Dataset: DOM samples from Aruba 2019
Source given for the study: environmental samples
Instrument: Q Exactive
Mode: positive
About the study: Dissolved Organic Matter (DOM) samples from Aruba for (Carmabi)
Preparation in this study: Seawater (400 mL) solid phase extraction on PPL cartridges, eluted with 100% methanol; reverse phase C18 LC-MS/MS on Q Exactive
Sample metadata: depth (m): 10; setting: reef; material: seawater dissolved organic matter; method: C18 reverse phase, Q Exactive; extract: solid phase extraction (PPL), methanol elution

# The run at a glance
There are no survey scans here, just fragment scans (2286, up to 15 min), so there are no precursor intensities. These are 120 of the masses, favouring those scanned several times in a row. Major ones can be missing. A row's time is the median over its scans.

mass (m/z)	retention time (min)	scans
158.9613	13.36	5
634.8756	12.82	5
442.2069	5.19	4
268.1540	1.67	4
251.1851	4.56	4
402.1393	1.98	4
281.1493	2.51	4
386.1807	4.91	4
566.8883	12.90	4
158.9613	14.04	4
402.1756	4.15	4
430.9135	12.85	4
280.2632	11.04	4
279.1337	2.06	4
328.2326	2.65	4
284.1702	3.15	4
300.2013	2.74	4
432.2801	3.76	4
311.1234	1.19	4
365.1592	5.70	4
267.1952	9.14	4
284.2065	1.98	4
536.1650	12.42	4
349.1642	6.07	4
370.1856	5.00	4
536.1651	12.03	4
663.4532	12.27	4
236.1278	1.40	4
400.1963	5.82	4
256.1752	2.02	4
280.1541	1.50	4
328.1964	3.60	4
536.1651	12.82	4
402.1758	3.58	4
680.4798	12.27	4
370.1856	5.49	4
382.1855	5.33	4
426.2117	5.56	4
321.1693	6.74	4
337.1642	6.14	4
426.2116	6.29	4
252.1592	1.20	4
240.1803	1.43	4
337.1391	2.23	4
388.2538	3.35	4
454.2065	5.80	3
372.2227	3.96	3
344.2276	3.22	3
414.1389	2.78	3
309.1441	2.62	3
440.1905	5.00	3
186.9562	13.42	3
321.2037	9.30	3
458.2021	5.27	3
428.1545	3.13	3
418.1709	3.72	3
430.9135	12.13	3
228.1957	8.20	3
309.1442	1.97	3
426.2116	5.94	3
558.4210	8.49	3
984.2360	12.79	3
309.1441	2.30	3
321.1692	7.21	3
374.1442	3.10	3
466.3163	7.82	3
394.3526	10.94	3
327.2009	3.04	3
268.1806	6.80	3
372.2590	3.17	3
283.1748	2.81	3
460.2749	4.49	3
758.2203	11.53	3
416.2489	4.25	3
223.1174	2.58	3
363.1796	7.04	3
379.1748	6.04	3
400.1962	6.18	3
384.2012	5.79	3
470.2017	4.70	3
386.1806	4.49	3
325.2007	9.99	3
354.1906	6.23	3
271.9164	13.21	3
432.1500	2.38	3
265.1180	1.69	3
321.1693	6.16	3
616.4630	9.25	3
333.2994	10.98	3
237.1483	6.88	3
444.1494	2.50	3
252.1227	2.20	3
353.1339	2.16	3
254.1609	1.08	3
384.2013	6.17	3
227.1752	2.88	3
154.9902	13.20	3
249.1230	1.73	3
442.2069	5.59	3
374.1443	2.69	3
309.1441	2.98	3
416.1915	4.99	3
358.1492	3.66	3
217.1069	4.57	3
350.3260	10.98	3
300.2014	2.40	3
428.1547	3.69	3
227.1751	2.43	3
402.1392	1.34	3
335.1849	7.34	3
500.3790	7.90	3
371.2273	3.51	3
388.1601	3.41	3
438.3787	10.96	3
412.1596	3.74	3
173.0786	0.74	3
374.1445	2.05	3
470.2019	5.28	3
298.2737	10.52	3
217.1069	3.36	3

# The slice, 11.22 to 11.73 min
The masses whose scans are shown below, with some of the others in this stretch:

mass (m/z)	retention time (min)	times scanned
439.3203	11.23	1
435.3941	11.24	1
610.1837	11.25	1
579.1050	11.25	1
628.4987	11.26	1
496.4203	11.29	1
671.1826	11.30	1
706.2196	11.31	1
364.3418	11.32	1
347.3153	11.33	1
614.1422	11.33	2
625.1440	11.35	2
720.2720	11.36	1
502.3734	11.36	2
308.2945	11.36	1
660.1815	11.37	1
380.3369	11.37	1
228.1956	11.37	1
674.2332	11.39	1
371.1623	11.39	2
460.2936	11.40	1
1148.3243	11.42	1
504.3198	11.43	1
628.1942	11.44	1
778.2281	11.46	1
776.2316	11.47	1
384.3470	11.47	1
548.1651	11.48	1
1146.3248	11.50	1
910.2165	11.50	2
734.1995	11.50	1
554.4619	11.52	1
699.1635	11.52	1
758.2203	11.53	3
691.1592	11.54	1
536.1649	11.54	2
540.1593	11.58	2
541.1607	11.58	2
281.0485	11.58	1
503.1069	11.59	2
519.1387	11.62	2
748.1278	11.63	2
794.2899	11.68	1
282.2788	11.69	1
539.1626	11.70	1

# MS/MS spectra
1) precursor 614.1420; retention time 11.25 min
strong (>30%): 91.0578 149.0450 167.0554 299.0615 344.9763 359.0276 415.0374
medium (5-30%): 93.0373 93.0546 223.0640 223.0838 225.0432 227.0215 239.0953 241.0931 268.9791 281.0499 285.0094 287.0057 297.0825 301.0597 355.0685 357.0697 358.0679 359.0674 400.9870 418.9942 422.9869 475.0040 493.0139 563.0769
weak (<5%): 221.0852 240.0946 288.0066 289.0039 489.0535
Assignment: Reads as siloxane background ion.

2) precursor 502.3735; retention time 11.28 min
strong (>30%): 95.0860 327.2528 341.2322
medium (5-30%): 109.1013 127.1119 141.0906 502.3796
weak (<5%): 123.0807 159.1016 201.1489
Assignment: Best ion formula, uncertain: C27H52NO7+.
Assigned peaks:
- 95.0860 C7H11+
- 109.1013 C8H13+
- 123.0807 C8H11O+
- 127.1119 C8H15O+
- 141.0906 C8H13O2+
- 327.2528 C19H35O4+
- 341.2322 C19H33O5+
- 502.3796 precursor

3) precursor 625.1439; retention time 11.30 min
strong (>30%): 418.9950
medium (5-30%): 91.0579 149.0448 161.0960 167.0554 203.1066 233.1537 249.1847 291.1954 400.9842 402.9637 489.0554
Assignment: Low-mass fragments fit 161.0960 C11H13O+, 149.0448 C5H9O5+.

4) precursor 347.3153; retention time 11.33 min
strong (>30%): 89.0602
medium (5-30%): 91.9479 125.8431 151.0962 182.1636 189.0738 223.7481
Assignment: Best ion formula, uncertain: C20H43O4+. Class: Organooxygen compounds.
Assigned peaks:
- 151.0962 C6H15O4+
Possible structures for C20H42O4 [M+H]+ (probability):
- 2-[2-(2-tetradecoxyethoxy)ethoxy]ethanol, CCCCCCCCCCCCCCOCCOCCOCCO: 0.42
- not listed: 0.58

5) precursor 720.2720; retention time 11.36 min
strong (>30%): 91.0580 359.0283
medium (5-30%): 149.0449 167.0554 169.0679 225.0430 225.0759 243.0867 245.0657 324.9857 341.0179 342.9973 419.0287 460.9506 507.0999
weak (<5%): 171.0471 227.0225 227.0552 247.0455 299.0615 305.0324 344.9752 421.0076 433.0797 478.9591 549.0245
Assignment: Reads as siloxane background ion.

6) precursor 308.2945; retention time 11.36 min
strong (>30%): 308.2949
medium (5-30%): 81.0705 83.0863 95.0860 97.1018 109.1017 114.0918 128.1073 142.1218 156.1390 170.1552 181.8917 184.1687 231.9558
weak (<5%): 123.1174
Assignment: Ion C20H38NO+, likely [M+H]+ of C20H37NO; structure open.
Assigned peaks:
- 81.0705 C6H9+
- 83.0863 C6H11+
- 95.0860 C7H11+
- 97.1018 C7H13+
- 109.1017 C8H13+
- 114.0918 C6H12NO+
- 123.1174 C9H15+
- 128.1073 C7H14NO+
- 156.1390 C9H18NO+
- 170.1552 C10H20NO+
- 308.2949 precursor

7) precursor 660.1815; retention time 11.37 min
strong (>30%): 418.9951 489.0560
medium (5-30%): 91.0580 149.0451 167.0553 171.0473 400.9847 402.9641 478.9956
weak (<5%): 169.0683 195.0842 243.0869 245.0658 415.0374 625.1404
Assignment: Low-mass fragments fit 149.0451 C5H9O5+.

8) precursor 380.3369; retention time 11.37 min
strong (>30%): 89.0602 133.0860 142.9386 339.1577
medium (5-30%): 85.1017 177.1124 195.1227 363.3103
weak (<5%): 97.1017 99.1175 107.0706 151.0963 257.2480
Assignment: Composition C20H46NO5+; not identified further. Class: Organooxygen compounds.
Assigned peaks:
- 85.1017 C6H13+
- 151.0963 C6H15O4+
- 195.1227 C8H19O5+
- 363.3103 C20H43O5+

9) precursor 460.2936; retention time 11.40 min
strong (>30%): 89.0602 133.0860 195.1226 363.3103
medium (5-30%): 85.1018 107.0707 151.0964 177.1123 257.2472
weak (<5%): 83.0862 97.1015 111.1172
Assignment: Likely CCCCCCCCCCCCOCCOCCOCCOCCOS(=O)(=O)O or a close isomer (C20H42O8S, [M+NH4]+). Class: Organic sulfuric acids and derivatives.
Assigned peaks:
- 85.1018 C6H13+
- 89.0602 C4H9O2+
- 107.0707 C4H11O3+
- 133.0860 C6H13O3+
- 151.0964 C6H15O4+
- 177.1123 C8H17O4+
- 195.1226 C8H19O5+
- 257.2472 C16H33O2+
- 363.3103 C20H43O5+

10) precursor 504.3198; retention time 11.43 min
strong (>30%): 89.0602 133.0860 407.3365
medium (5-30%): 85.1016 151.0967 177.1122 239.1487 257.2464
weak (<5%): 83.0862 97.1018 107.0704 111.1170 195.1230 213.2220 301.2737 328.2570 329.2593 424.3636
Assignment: Likely C12-alkyl-5-ethoxy-sulfate, CCCCCCCCCCCCOCCOCCOCCOCCOCCOS(=O)(=O)O or a close isomer (C22H46O9S, [M+NH4]+). Class: Organic sulfuric acids and derivatives.
Assigned peaks:
- 85.1016 C6H13+
- 89.0602 C4H9O2+
- 133.0860 C6H13O3+
- 151.0967 C6H15O4+
- 177.1122 C8H17O4+
- 195.1230 C8H19O5+
- 239.1487 C10H23O6+
- 301.2737 C18H37O3+
- 407.3365 C22H47O6+

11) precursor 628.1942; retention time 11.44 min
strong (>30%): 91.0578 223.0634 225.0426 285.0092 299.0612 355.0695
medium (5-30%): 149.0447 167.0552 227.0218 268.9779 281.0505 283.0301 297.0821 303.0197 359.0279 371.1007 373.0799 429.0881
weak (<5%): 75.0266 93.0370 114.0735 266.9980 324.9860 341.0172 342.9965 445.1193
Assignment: Reads as siloxane background ion.

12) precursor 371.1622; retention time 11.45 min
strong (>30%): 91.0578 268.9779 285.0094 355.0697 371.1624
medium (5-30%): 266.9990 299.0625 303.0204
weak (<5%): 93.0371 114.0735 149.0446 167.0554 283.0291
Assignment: Reads as siloxane background ion.

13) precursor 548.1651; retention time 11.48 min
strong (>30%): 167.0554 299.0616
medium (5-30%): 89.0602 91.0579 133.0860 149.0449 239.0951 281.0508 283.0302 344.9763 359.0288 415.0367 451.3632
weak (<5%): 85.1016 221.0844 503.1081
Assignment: Low-mass fragments fit 149.0449 C5H9O5+, 133.0860 C6H13O3+, 89.0602 C4H9O2+.

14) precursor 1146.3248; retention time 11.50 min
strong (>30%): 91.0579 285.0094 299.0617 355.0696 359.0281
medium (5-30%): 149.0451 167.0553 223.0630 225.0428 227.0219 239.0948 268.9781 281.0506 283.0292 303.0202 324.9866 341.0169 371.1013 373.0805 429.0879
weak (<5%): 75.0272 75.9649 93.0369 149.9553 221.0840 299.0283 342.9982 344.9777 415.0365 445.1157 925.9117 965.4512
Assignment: Reads as siloxane background ion.

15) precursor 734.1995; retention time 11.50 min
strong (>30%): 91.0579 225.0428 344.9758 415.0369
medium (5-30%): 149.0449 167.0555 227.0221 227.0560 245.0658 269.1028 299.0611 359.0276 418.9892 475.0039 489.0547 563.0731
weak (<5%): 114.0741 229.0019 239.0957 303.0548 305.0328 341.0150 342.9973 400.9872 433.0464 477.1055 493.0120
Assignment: Reads as siloxane background ion.

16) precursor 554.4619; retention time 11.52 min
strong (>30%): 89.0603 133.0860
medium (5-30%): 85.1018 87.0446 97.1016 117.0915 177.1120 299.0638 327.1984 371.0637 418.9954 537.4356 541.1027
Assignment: [M+NH4]+ of C29H60O8; a weak lead is CCCCCCCCCCCCCCCOCCOCCOCCOCCOCCOCCOCCO or something close to it. Class: Organooxygen compounds.
Assigned peaks:
- 85.1018 C6H13+
- 87.0446 C4H7O2+
- 97.1016 C7H13+
- 117.0915 C6H13O2+
- 537.4356 C29H61O8+
Possible structures for C29H60O8 [M+NH4]+ (probability):
- CCCCCCCCCCCCCCCOCCOCCOCCOCCOCCOCCOCCO: 0.42
- not listed: 0.58

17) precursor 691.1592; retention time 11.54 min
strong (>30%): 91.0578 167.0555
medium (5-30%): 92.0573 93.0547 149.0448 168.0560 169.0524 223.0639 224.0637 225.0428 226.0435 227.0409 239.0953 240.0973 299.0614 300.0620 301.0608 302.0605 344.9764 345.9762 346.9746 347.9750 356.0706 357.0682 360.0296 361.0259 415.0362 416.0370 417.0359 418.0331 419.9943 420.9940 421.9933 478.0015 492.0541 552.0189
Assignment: Low-mass fragments fit 149.0448 C5H9O5+, 93.0547 C3H9O3+.

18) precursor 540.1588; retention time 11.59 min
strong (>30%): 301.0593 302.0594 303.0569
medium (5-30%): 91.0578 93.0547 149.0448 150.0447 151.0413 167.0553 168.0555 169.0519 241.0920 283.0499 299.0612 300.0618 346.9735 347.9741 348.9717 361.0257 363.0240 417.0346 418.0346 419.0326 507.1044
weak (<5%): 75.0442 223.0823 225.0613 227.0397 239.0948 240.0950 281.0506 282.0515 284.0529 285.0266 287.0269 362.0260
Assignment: Low-mass fragments fit 168.0555 C10H6N3+, 149.0448 C5H9O5+, 93.0547 C3H9O3+.

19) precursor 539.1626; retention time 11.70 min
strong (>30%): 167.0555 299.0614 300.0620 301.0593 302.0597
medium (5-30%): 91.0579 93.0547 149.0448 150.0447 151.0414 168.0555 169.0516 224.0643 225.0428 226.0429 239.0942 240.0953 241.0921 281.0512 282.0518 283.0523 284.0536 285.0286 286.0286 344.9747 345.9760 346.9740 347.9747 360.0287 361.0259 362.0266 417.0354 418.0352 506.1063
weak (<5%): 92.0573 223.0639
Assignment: Low-mass fragments fit 169.0516 C9H5N4+, 168.0555 C10H6N3+, 149.0448 C5H9O5+, 93.0547 C3H9O3+.

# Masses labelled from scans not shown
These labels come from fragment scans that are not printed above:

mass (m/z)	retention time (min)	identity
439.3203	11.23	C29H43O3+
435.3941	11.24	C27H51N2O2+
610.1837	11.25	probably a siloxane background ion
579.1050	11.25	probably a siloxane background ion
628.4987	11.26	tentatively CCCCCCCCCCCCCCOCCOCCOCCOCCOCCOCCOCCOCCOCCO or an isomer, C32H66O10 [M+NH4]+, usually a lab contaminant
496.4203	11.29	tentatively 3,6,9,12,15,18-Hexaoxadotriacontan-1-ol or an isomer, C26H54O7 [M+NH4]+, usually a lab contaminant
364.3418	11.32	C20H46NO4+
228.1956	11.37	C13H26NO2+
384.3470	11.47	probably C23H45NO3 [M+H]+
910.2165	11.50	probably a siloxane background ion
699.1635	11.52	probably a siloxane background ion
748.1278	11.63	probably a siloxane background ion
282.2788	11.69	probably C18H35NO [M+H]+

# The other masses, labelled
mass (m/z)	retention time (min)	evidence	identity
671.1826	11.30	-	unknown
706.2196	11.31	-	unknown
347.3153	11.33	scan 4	tentatively C20H43O4+
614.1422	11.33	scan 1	probably a siloxane background ion
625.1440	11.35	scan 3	unknown
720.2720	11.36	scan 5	probably a siloxane background ion
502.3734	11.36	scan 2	tentatively C27H52NO7+
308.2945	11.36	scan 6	probably C20H37NO [M+H]+
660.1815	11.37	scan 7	unknown
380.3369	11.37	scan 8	C20H46NO5+, in a PEG-type series, so probably a contaminant
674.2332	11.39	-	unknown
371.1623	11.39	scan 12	probably a siloxane background ion
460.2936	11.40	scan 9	likely CCCCCCCCCCCCOCCOCCOCCOCCOS(=O)(=O)O or an isomer, C20H42O8S [M+NH4]+, usually a lab contaminant
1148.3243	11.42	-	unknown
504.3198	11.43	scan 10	likely C12-alkyl-5-ethoxy-sulfate or an isomer, C22H46O9S [M+NH4]+, usually a lab contaminant
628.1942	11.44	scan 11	probably a siloxane background ion
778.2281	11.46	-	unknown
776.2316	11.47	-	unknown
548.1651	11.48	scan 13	unknown
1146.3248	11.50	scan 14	probably a siloxane background ion
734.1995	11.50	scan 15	probably a siloxane background ion
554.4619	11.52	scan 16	tentatively CCCCCCCCCCCCCCCOCCOCCOCCOCCOCCOCCOCCO or an isomer, C29H60O8 [M+NH4]+, usually a lab contaminant
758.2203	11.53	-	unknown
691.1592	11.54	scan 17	unknown
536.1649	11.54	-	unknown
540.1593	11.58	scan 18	unknown
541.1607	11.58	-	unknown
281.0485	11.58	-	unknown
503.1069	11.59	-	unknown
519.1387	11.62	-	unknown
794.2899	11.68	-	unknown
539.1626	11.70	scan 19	unknown